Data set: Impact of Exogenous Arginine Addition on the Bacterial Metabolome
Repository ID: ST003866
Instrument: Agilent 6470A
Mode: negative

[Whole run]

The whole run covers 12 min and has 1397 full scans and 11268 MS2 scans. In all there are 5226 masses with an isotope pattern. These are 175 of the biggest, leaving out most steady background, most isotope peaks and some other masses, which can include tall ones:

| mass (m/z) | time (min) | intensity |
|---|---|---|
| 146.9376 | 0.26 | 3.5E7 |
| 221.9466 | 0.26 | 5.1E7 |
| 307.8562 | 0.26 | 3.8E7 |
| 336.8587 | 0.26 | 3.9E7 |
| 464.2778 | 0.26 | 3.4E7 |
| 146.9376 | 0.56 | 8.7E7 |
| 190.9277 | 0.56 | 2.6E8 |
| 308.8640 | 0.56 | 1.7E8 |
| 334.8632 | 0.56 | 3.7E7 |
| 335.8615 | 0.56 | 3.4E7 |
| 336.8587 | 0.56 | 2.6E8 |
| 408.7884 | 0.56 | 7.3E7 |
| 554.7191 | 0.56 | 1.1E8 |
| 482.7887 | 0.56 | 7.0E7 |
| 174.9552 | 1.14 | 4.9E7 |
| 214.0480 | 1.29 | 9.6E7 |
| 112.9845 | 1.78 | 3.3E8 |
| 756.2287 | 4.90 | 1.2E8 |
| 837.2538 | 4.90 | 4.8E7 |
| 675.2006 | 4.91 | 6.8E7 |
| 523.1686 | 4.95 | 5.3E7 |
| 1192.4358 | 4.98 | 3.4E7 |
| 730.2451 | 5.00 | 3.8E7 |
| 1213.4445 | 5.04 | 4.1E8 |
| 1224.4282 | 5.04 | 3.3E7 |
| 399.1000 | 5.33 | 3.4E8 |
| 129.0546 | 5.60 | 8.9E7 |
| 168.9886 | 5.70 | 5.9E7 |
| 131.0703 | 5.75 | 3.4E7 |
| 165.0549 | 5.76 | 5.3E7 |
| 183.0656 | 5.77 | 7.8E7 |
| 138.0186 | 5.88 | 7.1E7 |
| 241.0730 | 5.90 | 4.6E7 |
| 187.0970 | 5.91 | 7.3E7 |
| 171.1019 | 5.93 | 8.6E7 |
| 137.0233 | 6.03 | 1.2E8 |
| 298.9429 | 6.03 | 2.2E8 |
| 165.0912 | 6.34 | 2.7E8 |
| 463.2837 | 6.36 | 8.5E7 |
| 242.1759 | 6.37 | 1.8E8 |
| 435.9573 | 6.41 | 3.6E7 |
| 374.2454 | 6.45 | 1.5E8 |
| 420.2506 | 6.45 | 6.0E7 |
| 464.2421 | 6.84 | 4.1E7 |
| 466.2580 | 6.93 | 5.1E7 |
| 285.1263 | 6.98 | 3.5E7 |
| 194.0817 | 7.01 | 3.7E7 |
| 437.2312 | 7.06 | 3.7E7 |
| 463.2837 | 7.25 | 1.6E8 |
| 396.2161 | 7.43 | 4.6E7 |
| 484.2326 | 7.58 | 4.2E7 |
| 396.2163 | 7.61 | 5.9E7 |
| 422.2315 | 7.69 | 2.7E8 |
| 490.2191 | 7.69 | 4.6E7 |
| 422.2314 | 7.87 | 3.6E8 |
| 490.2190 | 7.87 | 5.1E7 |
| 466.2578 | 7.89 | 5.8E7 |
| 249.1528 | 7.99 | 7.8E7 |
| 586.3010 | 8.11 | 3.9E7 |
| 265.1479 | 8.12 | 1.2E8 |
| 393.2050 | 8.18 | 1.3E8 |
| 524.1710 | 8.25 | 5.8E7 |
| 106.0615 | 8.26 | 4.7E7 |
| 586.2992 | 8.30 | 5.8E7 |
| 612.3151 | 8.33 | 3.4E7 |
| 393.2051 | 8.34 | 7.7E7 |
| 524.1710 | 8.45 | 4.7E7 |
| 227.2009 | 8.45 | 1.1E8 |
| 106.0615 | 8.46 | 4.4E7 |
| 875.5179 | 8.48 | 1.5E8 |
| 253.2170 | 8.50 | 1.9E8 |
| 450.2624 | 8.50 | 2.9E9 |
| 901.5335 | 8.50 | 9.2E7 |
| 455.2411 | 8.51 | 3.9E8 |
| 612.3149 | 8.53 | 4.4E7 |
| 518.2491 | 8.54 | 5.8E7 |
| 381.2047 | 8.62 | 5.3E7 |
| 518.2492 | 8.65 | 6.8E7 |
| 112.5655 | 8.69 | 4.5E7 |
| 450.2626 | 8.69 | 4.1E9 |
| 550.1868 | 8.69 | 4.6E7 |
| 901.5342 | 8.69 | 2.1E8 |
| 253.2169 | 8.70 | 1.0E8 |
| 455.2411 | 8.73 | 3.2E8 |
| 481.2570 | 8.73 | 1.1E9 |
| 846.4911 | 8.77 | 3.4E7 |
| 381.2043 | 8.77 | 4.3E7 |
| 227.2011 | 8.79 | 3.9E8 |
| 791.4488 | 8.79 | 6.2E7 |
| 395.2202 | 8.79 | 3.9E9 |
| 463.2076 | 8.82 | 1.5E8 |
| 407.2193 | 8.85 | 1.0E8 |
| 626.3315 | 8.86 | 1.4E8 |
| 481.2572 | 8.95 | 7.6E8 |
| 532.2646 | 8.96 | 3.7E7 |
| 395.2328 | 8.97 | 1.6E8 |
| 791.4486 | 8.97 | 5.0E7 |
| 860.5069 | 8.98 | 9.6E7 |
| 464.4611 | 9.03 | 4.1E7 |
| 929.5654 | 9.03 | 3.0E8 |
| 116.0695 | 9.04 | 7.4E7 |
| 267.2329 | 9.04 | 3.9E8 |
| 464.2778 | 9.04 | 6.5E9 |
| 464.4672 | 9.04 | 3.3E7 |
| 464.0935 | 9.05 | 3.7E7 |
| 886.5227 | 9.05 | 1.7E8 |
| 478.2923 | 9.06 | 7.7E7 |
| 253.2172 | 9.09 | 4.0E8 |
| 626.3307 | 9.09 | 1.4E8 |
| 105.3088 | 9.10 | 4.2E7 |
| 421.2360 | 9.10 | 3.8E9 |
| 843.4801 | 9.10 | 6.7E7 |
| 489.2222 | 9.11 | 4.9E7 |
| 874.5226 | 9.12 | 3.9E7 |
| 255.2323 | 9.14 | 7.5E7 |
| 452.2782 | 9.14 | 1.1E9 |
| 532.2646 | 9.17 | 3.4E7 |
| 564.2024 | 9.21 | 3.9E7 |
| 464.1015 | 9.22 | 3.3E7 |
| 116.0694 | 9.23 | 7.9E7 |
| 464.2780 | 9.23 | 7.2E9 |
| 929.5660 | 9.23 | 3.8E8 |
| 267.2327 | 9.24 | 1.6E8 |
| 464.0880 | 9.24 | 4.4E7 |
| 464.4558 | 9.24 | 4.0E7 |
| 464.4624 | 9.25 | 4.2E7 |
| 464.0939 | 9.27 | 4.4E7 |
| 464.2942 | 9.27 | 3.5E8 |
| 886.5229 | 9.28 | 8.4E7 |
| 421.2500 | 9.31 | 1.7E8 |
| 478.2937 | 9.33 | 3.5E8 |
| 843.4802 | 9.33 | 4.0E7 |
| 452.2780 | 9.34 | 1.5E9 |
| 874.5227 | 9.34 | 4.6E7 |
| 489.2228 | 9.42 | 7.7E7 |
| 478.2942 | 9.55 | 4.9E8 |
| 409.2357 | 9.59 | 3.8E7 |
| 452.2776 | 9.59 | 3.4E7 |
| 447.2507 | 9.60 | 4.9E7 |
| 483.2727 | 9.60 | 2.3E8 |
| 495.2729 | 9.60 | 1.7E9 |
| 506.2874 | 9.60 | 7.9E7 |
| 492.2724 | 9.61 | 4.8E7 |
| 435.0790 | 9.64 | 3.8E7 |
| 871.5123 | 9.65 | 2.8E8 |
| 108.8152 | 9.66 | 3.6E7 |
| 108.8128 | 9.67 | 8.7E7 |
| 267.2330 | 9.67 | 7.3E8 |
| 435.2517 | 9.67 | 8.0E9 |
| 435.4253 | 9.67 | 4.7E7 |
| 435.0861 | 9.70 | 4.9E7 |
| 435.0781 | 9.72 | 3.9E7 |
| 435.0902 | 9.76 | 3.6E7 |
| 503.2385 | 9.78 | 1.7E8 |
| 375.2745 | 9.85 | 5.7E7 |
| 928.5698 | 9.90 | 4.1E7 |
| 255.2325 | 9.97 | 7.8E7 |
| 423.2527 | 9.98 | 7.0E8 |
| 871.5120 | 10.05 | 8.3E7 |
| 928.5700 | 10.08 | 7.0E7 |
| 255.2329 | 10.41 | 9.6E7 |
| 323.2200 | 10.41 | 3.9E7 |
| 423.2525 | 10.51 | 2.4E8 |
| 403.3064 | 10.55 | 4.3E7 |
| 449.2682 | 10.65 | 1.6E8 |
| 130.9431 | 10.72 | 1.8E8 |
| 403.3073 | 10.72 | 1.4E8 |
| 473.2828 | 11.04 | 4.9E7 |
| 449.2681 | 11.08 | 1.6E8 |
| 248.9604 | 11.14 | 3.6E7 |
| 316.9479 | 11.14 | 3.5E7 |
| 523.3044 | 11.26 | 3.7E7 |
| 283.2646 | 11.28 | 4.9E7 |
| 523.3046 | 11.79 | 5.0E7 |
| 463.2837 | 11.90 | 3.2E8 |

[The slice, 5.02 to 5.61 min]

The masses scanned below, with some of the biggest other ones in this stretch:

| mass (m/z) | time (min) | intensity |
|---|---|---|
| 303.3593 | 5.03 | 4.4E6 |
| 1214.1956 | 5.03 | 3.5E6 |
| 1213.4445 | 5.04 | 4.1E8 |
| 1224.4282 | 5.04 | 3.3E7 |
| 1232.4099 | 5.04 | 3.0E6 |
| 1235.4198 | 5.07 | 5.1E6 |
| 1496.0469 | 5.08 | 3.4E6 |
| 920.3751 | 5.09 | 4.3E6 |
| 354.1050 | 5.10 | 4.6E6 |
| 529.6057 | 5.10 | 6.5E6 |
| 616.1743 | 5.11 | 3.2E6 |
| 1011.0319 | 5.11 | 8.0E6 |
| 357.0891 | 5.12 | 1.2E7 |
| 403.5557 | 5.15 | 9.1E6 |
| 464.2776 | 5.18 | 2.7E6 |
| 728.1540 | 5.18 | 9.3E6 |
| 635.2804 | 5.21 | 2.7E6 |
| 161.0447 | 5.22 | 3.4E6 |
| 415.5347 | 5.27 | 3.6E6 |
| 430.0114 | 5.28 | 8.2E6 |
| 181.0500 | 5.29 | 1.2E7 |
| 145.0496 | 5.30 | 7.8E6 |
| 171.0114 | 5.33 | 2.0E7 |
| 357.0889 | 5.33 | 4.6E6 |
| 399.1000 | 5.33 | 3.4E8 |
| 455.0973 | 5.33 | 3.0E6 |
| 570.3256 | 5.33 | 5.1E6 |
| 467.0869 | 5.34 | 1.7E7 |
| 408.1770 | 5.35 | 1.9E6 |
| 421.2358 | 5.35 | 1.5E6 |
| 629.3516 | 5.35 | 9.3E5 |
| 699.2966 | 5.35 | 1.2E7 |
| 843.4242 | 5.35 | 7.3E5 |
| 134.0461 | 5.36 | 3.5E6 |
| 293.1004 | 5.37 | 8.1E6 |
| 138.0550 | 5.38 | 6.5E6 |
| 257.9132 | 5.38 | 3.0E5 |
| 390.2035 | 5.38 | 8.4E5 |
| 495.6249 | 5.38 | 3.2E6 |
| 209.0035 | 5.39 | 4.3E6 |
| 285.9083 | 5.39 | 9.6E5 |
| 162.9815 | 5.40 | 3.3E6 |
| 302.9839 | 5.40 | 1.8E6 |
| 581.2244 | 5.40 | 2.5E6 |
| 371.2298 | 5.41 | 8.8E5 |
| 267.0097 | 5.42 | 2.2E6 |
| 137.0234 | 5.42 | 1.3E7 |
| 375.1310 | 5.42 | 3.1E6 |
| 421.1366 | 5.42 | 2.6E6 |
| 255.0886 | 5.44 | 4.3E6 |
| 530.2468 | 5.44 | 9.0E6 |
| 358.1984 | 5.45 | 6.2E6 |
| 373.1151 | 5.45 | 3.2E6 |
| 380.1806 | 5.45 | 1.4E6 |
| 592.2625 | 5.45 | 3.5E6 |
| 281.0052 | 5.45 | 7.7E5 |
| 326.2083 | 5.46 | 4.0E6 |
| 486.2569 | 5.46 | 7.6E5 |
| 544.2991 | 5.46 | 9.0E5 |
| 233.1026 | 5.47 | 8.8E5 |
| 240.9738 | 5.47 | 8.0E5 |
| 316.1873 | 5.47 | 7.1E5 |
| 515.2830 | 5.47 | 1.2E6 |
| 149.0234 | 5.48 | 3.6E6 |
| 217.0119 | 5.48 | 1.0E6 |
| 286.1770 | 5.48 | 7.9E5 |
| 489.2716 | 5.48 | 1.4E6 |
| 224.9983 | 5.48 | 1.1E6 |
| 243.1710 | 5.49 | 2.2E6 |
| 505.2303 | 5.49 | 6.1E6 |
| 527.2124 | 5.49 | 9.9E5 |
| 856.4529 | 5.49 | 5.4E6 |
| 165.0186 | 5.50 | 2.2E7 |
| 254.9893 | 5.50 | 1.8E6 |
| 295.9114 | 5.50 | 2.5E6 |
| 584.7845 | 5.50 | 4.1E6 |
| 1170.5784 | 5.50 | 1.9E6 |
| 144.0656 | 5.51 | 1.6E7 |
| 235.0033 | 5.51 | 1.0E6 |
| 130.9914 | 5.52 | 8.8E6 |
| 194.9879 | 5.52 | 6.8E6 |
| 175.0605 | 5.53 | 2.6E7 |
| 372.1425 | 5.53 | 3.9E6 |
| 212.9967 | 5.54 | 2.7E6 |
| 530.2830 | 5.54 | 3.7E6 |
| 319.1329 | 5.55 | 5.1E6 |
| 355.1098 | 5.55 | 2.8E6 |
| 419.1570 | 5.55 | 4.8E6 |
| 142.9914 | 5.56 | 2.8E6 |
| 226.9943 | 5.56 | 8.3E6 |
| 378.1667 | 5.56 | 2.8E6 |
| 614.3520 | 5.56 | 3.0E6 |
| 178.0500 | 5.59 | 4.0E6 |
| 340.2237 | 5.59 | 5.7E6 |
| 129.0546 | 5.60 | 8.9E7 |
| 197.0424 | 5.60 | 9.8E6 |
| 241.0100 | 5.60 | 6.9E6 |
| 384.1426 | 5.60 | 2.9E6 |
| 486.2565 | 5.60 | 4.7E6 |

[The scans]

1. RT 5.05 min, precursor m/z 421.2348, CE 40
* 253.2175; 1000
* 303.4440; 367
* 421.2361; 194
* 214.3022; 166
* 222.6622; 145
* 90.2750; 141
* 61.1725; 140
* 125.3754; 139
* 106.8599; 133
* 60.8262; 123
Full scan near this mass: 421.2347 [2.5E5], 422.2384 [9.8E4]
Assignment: The ion is C20H38O7P-. A better scan would help confirm this. Some main peaks are unassigned, so the spectrum may be mixed.

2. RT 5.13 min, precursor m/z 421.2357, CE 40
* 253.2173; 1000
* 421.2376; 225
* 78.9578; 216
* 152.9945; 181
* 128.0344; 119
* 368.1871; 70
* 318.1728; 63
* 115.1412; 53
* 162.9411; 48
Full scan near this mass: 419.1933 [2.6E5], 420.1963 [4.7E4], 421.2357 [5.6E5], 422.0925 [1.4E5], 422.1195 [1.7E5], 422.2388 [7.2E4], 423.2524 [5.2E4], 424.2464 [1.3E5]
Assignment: C20H38O7P-; most likely C20H39O7P as [M-H]-. No structure assigned. Confidence 0.94.
Chance of each structure for C20H39O7P [M-H]-: CCCCCCC=CCCCCCCCC(=O)OCC(O)COP(=O)(O)OC (in silico): 0.17; CCCCCCC=CCCCCCCCC(=O)OC(CO)COP(=O)(O)OC (in silico): 0.04; something else: 0.79
Peak assignments: 78.9578 O3P-; 152.9945 C3H6O5P-; 253.2173 C16H29O2-; 421.2376 C20H38O7P- (precursor)

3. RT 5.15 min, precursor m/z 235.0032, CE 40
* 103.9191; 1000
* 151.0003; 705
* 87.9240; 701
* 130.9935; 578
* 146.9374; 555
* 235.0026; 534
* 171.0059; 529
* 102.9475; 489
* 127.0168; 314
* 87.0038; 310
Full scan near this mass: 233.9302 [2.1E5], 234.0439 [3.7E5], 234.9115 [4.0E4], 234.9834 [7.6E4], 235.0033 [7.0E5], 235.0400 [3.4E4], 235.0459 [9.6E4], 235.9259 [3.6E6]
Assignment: The ion is C6H4F5O4-. Some main peaks are unassigned, so the spectrum may be mixed.

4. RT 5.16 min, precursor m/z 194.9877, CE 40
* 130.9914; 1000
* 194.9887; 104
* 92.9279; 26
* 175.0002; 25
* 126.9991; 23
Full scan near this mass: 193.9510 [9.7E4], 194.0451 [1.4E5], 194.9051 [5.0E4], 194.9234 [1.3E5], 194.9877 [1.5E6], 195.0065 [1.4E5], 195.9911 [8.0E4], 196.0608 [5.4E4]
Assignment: Tentative composition C4HF6O2-. Confidence 0.64.
Chance of each structure for C4H2F6O2 [M-H]-: 3,3,3-trifluoro-2-(trifluoromethyl)propanoic acid, O=C(O)C(C(F)(F)F)C(F)(F)F: 0.28; something else: 0.72
Peak assignments: 130.9914 C3F5- (CHFO2 lost); 194.9887 C4HF6O2- (precursor)

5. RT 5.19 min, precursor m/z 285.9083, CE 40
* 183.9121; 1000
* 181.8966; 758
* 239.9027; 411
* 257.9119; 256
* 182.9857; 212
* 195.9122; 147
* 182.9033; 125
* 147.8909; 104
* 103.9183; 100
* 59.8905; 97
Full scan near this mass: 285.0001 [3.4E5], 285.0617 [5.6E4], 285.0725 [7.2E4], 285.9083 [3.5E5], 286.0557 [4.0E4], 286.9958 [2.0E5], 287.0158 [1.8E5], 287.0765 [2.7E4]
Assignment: Likely inorganic or metal-containing ion. Confidence 0.80.

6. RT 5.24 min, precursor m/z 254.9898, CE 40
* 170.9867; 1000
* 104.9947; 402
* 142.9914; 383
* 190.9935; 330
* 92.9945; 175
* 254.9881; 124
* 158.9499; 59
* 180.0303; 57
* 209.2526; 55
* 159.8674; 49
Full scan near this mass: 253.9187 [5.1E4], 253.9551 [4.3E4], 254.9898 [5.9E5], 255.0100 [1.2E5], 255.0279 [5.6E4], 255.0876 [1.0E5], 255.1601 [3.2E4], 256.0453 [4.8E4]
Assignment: Tentative composition C6H2F7O3-. Confidence 0.89.
Peak assignments: 92.9945 C3F3-; 104.9947 C4F3-; 142.9914 C4F5-; 190.9935 C5HF6O- (CHFO2 lost); 254.9881 C6H2F7O3- (precursor)

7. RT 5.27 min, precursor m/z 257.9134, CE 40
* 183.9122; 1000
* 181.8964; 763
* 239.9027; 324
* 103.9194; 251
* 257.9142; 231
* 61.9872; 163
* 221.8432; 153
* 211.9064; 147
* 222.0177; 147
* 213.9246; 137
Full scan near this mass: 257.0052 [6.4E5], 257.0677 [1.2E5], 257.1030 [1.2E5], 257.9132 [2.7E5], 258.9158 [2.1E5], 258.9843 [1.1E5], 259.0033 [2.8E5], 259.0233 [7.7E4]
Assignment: Likely inorganic or metal-containing ion. Confidence 0.80.

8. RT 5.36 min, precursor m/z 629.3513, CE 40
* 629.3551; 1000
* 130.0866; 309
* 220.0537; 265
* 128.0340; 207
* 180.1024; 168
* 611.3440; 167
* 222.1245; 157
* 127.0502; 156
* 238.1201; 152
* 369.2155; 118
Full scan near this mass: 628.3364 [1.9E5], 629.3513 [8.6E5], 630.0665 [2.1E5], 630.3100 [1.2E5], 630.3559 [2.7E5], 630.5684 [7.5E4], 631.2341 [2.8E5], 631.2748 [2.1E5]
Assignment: Unassigned.

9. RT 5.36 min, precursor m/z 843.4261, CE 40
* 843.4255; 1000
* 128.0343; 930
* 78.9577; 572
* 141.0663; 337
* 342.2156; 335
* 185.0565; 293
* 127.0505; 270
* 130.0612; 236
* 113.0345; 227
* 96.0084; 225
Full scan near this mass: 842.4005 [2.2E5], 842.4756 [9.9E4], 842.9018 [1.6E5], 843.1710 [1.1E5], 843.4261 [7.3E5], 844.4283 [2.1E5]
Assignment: Unassigned.

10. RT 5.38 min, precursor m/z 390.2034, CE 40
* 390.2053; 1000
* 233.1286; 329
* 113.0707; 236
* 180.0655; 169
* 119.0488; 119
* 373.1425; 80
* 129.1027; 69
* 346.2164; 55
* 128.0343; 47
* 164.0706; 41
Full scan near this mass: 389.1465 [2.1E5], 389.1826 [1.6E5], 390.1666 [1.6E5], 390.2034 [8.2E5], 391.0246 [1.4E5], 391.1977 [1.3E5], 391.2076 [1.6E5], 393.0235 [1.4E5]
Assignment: Tentative formulas, best first: C20H28N3O5- 0.67. If right, neutral C20H29N3O5, [M-H]-. Assuming C20H28N3O5-: peaks explained: 233.1286 C13H17N2O2-, 180.0655 C9H10NO3-, 164.0706 C9H10NO2-, 129.1027 C6H13N2O-, 128.0343 C5H6NO3-, 119.0488 C8H7O-, 113.0707 C5H9N2O-.

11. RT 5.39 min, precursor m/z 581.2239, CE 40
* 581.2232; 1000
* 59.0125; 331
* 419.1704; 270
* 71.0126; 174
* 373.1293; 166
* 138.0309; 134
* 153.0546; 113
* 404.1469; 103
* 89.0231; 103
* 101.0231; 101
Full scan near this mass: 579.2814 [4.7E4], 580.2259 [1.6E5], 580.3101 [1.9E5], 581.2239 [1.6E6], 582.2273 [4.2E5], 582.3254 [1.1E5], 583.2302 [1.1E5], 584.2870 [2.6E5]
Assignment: C28H37O13-; most likely C28H38O13 as [M-H]-. No structure assigned. Confidence 0.99.
Chance of each structure for C28H38O13 [M-H]-: Lyoniresinol 9-glucoside, COc1cc(C2c3c(cc(OC)c(O)c3OC)CC(COC3OC(CO)C(O)C(O)C3O)C2CO)cc(OC)c1O: 0.10; Lyoniresinol 9'-glucoside, COc1cc(C2c3c(cc(OC)c(O)c3OC)CC(CO)C2COC2OC(CO)C(O)C(O)C2O)cc(OC)c1O: 0.08; something else: 0.82
Peak assignments: 59.0125 C2H3O2-; 71.0126 C3H3O2-; 89.0231 C3H5O3-; 101.0231 C4H5O3-; 138.0309 C7H6O3-•; 153.0546 C8H9O3-; 373.1293 C20H21O7-; 404.1469 C21H24O8-•; 419.1704 C22H27O8-; 581.2232 C28H37O13- (precursor)

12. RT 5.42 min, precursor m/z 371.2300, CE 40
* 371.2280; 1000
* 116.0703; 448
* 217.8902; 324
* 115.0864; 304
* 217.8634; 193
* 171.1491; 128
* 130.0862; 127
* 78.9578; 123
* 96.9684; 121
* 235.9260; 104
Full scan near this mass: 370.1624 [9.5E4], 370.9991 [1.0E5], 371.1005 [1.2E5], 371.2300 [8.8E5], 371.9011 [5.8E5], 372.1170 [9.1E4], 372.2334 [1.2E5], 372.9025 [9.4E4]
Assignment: C17H31N4O5-; most likely C17H32N4O5 as [M-H]-. No structure assigned. Confidence 0.95. Likely class: Polypeptides.
Chance of each structure for C17H32N4O5 [M-H]-: CC(C)C(N)C(=O)NCC(=O)NC(C(=O)NC(C(=O)O)C(C)C)C(C)C (in silico): 0.11; something else: 0.89
Peak assignments: 115.0864 C5H11N2O-; 116.0703 C5H10NO2-; 130.0862 C6H12NO2-; 171.1491 C9H19N2O-; 371.2280 C17H31N4O5- (precursor)

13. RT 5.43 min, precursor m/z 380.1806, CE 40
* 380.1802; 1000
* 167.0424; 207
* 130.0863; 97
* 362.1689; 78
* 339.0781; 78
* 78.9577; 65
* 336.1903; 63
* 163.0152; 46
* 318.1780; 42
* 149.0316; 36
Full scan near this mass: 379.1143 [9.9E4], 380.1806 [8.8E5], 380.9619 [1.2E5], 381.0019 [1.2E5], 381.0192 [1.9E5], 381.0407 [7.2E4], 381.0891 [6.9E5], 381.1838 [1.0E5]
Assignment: The ion is C16H27N3NaO6-. Another ion of the same compound would help confirm this. Confidence 0.97.
Peak assignments: 130.0863 C6H12NO2-; 149.0316 C5H6N2NaO2-; 167.0424 C5H8N2NaO3-; 318.1780 C15H25N3NaO3- (CH2O3 lost); 336.1903 C15H27N3NaO4- (CO2 lost); 362.1689 C16H25N3NaO5- (H2O lost); 380.1802 C16H27N3NaO6- (precursor)

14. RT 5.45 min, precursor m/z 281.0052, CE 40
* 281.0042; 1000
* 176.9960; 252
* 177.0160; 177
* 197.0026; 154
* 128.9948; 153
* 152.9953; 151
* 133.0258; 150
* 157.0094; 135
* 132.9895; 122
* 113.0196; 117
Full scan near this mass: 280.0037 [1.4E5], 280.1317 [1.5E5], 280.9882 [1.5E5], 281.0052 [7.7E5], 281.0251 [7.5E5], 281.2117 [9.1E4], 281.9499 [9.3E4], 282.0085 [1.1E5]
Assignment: The ion is C8H4F7O3-. Another ion of the same compound would help confirm this. Confidence 0.97.
Peak assignments: 113.0196 C6H3F2-; 132.9895 C5F3O-; 133.0258 C6H4F3-; 281.0042 C8H4F7O3- (precursor)

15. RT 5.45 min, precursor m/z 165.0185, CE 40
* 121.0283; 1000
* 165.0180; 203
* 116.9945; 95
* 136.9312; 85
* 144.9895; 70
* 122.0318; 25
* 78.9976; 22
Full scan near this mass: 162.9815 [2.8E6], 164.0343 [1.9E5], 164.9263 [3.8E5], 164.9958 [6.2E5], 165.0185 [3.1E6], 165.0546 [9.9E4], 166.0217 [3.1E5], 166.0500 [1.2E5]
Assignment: C8H5O4-; most likely C8H6O4 as [M-H]-. No structure assigned. Confidence 0.91.
Chance of each structure for C8H6O4 [M-H]-: Terephthalic acid, O=C(O)c1ccc(C(=O)O)cc1: 0.27; something else: 0.73
Peak assignments: 121.0283 C7H5O2- (CO2 lost); 165.0180 C8H5O4- (precursor)

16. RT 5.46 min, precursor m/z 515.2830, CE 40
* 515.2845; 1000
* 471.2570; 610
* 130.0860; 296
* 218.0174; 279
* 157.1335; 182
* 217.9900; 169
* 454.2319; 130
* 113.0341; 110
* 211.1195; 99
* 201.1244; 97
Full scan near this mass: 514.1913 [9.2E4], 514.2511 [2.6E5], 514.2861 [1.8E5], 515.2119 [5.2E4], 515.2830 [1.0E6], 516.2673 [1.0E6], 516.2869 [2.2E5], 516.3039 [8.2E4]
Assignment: Unknown.

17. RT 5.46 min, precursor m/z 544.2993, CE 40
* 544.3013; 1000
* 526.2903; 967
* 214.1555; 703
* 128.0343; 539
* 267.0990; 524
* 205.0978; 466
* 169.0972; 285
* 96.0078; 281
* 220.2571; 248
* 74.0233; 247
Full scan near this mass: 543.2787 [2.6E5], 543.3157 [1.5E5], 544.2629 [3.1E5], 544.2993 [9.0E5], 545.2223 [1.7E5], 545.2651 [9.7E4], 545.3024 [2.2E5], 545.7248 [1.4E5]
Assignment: Tentative formulas, best first: C29H42N3O7- 0.17.

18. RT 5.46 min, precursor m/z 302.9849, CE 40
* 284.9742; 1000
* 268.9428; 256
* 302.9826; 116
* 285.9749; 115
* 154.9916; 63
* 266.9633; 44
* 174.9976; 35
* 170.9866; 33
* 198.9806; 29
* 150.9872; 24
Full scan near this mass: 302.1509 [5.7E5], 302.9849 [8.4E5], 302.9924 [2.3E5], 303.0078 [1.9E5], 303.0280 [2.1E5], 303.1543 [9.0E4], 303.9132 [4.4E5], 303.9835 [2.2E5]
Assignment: Likely inorganic or metal-containing ion. Confidence 0.80.

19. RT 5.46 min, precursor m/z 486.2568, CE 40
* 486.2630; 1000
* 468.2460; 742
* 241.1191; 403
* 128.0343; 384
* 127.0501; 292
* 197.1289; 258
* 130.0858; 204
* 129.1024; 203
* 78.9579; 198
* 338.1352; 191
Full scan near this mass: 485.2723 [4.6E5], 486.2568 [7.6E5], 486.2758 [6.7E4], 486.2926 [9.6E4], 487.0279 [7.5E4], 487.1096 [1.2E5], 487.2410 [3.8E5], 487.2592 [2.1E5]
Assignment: Neutral losses: H2O to 468.2460. Tentative formulas, best first: C26H36N3O6- 0.13.

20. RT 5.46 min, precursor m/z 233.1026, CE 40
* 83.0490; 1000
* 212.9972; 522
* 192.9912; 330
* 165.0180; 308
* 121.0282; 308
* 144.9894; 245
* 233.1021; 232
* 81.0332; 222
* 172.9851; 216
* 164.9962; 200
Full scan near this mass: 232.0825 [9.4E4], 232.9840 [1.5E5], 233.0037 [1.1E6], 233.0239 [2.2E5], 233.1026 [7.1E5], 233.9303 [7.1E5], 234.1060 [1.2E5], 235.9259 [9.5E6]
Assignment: Tentative composition C10H17O6-. The spectrum may be mixed.

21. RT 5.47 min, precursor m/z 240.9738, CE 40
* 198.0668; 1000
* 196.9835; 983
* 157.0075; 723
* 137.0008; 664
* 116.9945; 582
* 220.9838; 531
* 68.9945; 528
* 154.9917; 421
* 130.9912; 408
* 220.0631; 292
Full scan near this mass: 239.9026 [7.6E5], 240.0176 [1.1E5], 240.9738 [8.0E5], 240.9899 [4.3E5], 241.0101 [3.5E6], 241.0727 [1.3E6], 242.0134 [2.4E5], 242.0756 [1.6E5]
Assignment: Tentative composition C5F7O3-. The spectrum may be mixed.

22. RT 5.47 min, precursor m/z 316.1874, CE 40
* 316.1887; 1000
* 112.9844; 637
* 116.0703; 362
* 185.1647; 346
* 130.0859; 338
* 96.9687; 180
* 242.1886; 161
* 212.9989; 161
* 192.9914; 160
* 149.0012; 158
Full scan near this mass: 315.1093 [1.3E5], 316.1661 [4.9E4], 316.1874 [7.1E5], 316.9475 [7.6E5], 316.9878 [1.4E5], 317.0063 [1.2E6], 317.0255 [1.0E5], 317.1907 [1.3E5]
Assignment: C14H26N3O5-; most likely C14H27N3O5 as [M-H]-. No structure assigned.

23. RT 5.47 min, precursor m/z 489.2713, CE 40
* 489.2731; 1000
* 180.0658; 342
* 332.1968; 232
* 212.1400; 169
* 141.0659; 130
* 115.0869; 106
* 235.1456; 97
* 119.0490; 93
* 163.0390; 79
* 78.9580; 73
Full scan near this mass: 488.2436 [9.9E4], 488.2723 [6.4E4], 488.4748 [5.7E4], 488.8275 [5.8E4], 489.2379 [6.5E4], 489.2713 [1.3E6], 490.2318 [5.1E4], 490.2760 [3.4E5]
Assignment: C25H37N4O6-; most likely C25H38N4O6 as [M-H]-. No structure assigned. Confidence 0.75.
Peak assignments: 115.0869 C5H11N2O-; 119.0490 C8H7O-; 141.0659 C6H9N2O2-; 163.0390 C9H7O3-; 180.0658 C9H10NO3-; 212.1400 C10H18N3O2-; 235.1456 C13H19N2O2-; 332.1968 C18H26N3O3-; 489.2731 C25H37N4O6- (precursor)

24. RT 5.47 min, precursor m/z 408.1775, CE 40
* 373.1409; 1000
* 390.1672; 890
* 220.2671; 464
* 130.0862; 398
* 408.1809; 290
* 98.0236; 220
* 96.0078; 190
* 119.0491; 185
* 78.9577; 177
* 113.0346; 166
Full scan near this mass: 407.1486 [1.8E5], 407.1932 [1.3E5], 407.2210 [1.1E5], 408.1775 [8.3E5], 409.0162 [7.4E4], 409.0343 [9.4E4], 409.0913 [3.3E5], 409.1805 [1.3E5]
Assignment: The ion is C19H26N3O7-. Confidence 0.99. Likely class: Polypeptides.
Peak assignments: 96.0078 C4H2NO2-; 98.0236 C4H4NO2-; 113.0346 C4H5N2O2-; 119.0491 C8H7O-; 130.0862 C6H12NO2-; 373.1409 C19H21N2O6- (H2O + NH3 lost); 390.1672 C19H24N3O6- (H2O lost)

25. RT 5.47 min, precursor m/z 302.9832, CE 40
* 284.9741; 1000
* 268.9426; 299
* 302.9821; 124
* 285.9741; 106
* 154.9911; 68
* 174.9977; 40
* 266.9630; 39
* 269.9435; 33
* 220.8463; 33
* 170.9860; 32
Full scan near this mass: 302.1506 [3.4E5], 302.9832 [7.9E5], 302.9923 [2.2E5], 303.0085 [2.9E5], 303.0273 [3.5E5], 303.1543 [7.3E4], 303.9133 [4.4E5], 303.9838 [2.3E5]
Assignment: Likely inorganic or metal-containing ion. Confidence 0.80. The spectrum may be mixed.

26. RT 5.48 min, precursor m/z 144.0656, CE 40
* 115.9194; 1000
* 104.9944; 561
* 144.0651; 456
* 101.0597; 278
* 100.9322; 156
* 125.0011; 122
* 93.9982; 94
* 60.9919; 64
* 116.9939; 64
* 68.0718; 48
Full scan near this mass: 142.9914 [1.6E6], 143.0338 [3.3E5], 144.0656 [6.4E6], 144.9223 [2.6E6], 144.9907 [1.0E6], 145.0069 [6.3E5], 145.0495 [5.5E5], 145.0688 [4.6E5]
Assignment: Tentative composition C6H10NO3-. The call may need more than this one scan. Some main peaks are unassigned, so the spectrum may be mixed.

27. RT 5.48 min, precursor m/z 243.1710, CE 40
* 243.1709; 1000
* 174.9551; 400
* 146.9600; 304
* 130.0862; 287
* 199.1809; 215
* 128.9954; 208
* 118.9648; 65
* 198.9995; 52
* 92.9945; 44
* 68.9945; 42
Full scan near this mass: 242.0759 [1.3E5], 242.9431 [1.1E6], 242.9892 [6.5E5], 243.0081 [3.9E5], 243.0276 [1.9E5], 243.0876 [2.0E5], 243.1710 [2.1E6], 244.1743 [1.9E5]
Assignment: C12H23N2O3-; most likely C12H24N2O3 as [M-H]-. No structure assigned. The spectrum may be mixed.

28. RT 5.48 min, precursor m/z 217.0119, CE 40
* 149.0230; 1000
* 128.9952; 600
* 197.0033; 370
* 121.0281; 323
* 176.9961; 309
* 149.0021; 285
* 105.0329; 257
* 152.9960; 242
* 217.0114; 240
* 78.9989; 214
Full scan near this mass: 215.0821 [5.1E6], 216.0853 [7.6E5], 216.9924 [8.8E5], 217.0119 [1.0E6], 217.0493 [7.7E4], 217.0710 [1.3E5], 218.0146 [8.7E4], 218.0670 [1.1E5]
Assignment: Tentative composition C9H6NaO5-. Another ion of the same compound would help confirm this. Confidence 0.84. The spectrum may be mixed.
Peak assignments: 105.0329 C7H5O-; 121.0281 C7H5O2- (C2HNaO3 lost); 149.0230 C8H5O3- (CHNaO2 lost); 217.0114 C9H6NaO5- (precursor)

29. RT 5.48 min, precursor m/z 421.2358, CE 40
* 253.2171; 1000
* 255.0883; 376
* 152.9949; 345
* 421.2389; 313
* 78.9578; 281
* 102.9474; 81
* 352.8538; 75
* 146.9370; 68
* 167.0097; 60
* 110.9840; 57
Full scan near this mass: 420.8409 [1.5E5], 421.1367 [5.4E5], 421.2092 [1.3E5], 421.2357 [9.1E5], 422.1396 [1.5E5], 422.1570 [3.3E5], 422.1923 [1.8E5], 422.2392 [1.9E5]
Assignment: C20H38O7P-; most likely C20H39O7P as [M-H]-. No structure assigned. Confidence 0.95. Likely class: Glycerophospholipids.
Chance of each structure for C20H39O7P [M-H]-: CCCCCCC=CCCCCCCCC(=O)OCC(O)COP(=O)(O)OC (in silico): 0.07; something else: 0.93
Peak assignments: 78.9578 O3P-; 110.9840 CH4O4P-; 152.9949 C3H6O5P-; 167.0097 C4H8O5P-; 253.2171 C16H29O2-; 421.2389 C20H38O7P- (precursor)

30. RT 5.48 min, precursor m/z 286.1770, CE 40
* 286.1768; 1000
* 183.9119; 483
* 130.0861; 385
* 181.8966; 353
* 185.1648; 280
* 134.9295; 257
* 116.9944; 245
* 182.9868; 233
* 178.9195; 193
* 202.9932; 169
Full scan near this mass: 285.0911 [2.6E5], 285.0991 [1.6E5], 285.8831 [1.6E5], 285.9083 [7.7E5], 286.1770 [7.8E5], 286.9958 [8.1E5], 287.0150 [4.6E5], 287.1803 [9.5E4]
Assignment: C13H24N3O4-; most likely C13H25N3O4 as [M-H]-. No structure assigned. The spectrum may be mixed.

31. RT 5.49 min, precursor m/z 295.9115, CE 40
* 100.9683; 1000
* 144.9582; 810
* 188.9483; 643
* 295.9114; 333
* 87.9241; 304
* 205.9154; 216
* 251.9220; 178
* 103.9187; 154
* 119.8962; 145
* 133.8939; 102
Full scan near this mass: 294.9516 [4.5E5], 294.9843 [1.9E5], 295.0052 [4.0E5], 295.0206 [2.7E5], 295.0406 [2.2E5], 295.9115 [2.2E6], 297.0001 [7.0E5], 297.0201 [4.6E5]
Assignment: Likely inorganic or metal-containing ion. Confidence 0.80.

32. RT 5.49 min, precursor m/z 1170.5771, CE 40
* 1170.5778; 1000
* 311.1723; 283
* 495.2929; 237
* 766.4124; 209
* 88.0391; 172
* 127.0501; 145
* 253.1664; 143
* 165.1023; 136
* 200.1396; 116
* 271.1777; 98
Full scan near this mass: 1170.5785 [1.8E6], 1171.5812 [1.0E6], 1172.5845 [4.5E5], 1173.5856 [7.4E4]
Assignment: Unknown.

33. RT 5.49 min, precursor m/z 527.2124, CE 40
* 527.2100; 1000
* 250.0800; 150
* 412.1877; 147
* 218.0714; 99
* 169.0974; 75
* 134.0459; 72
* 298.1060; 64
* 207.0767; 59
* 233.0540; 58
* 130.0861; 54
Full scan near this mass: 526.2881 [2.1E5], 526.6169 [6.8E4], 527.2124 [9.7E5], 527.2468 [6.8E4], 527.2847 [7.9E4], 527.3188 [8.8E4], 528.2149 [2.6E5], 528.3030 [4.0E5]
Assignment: C26H31N4O8-; most likely C26H32N4O8 as [M-H]-. No structure assigned. A better scan would help confirm this. Confidence 0.93.
Chance of each structure for C26H32N4O8 [M-H]-: NC(Cc1ccccc1)C(=O)NC(CCC(=O)O)C(=O)NC(CO)C(=O)NC(Cc1ccccc1)C(=O)O (in silico): 0.16; something else: 0.84
Peak assignments: 130.0861 C6H12NO2-; 134.0459 C4H8NO4-; 169.0974 C8H13N2O2-; 207.0767 C10H11N2O3-; 218.0714 C14H8N3-; 233.0540 C8H11NO7-•; 298.1060 C17H16NO4-; 412.1877 C22H26N3O5-; 527.2100 C26H31N4O8- (precursor)

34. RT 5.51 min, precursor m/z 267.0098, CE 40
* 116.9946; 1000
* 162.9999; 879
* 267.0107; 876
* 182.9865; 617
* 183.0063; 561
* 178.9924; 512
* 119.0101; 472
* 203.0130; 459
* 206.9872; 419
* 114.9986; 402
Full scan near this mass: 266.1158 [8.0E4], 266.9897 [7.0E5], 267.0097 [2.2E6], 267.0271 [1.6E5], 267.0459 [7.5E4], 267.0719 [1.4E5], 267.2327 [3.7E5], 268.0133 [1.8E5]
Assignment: Tentative composition C7H5F6O4-. Confidence 0.67.
Peak assignments: 114.9986 C5HF2O-; 116.9946 C5F3-; 119.0101 C5H2F3-; 162.9999 C6H2F3O2-; 183.0063 C6H3F4O2- (CH2F2O2 lost); 203.0130 C6H4F5O2- (CHFO2 lost); 206.9872 C5HF6O2- (C2H4O2 lost); 267.0107 C7H5F6O4- (precursor)

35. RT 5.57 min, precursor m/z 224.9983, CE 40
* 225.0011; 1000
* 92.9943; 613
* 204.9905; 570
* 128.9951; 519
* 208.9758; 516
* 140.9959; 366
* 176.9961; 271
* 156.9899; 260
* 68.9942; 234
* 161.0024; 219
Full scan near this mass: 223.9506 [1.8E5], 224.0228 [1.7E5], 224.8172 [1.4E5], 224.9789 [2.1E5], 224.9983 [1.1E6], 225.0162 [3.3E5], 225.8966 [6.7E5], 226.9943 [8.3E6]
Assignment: Neutral losses: HF to 204.9905.

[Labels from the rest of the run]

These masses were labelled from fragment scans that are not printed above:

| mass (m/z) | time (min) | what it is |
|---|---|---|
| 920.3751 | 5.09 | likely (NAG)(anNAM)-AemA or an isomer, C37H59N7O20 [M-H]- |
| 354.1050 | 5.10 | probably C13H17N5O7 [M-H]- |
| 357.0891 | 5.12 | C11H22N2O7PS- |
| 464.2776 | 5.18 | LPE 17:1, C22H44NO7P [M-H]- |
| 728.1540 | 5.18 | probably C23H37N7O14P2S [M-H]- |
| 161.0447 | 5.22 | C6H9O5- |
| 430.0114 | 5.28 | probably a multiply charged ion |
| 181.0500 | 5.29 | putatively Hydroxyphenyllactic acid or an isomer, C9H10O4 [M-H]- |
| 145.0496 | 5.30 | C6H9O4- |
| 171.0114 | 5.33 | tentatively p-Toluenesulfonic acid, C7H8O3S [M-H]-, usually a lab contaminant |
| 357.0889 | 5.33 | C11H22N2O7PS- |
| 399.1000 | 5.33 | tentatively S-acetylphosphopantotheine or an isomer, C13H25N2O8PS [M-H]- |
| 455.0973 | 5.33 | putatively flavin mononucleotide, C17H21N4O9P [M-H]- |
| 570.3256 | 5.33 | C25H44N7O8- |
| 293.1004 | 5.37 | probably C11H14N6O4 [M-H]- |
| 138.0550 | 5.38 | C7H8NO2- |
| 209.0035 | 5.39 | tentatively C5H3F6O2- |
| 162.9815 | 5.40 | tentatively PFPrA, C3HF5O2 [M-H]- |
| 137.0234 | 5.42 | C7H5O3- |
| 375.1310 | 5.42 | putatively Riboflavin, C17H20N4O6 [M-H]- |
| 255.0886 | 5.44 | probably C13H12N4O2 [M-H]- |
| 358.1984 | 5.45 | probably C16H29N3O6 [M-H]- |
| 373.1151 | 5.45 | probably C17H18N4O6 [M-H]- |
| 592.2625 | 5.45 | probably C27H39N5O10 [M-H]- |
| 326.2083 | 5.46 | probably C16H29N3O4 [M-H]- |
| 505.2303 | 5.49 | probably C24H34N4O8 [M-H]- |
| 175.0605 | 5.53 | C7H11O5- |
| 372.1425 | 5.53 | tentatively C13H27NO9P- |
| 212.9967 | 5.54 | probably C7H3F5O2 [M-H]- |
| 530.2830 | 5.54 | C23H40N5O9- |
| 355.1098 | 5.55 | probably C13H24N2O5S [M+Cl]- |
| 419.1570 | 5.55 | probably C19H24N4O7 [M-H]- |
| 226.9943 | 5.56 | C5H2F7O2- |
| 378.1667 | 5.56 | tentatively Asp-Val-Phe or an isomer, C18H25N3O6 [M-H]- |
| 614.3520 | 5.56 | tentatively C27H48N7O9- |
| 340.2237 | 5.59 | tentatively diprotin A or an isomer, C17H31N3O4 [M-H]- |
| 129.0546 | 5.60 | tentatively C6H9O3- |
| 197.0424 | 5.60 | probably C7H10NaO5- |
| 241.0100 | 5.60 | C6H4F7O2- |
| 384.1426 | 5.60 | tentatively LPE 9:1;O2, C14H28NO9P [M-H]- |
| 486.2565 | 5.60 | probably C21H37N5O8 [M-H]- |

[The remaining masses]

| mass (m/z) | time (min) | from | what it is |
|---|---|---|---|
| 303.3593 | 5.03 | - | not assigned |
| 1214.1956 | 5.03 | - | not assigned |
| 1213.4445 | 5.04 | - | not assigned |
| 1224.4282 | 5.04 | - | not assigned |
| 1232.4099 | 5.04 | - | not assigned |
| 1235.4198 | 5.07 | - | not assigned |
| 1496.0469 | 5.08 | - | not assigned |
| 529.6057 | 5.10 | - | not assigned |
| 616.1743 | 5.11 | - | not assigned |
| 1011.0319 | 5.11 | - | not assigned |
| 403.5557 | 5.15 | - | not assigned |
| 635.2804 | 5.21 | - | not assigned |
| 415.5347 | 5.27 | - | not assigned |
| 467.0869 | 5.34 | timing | probably [M-H+HCOONa]- of the molecule that gives 399.1000 (tentatively S-acetylphosphopantotheine or an isomer) |
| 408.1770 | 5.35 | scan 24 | C19H26N3O7- |
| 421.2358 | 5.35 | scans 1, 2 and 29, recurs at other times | probably C20H39O7P [M-H]- (perhaps background, or a peak's tail) |
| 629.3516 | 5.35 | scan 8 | not assigned |
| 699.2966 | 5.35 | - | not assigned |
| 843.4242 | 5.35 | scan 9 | not assigned |
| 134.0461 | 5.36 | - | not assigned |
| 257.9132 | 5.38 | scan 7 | probably an inorganic or metal-containing ion |
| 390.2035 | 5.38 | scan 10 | not assigned |
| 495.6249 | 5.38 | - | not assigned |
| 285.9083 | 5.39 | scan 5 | probably an inorganic or metal-containing ion |
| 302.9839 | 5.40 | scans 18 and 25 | probably an inorganic or metal-containing ion |
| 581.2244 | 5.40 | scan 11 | probably C28H38O13 [M-H]- |
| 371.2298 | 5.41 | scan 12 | probably C17H32N4O5 [M-H]- |
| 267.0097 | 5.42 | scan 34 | tentatively C7H5F6O4- |
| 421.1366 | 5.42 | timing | probably [M+HCOO]- of the molecule that gives 375.1310 (putatively Riboflavin) |
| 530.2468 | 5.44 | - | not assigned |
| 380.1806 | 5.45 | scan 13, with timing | probably [M+Na-2H]- of the molecule that gives 358.1984 (C16H29N3O6) |
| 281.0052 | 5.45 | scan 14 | probably C8H4F7O3- |
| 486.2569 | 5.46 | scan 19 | not assigned |
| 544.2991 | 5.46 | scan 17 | not assigned |
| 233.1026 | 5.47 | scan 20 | tentatively C10H17O6- (the spectrum may be mixed) |
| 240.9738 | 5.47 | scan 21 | tentatively C5F7O3- (the spectrum may be mixed) |
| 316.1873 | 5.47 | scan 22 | probably C14H27N3O5 [M-H]- |
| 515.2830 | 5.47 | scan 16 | not assigned |
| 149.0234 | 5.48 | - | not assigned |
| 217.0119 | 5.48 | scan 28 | tentatively C9H6NaO5- (the spectrum may be mixed) |
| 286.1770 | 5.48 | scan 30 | probably C13H25N3O4 [M-H]- (the spectrum may be mixed) |
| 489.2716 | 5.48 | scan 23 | probably C25H38N4O6 [M-H]- |
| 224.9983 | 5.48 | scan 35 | not assigned |
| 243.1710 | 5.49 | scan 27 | probably C12H24N2O3 [M-H]- (the spectrum may be mixed) |
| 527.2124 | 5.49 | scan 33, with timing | probably C26H32N4O8 [M-H]-, though it may just be [M+Na-2H]- of the molecule that gives 505.2303 (C24H34N4O8) |
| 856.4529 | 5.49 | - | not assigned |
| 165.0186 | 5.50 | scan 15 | probably C8H6O4 [M-H]- |
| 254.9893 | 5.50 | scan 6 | tentatively C6H2F7O3- |
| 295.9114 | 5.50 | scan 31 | probably an inorganic or metal-containing ion |
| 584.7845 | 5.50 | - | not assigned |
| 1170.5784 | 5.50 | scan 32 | not assigned |
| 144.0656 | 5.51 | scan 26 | tentatively C6H10NO3- (the spectrum may be mixed) |
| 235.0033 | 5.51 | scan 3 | probably C6H4F5O4- (the spectrum may be mixed) |
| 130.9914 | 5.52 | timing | probably an in-source fragment of the molecule that gives 194.9879 (tentatively C4HF6O2-) |
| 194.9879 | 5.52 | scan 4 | tentatively C4HF6O2- |
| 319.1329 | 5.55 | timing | probably [M-H]- of the molecule that gives 355.1098 (C13H24N2O5S) |
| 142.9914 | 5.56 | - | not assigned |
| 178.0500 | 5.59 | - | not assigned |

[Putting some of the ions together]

- At 5.33 min, 2 masses probably come from one molecule, tentatively S-acetylphosphopantotheine or an isomer (C13H25N2O8PS): 399.1000 [M-H]- and 467.0869 [M-H+HCOONa]-.
- At 5.42 min, 2 masses probably come from one molecule, putatively Riboflavin (C17H20N4O6): 375.1310 [M-H]- and 421.1366 [M+HCOO]-.
- At 5.45 min, 2 masses probably come from one molecule, C16H29N3O6: 358.1984 [M-H]- and 380.1806 [M+Na-2H]-.
- At 5.55 min, 2 masses probably come from one molecule, C13H24N2O5S: 355.1098 [M+Cl]- and 319.1329 [M-H]-.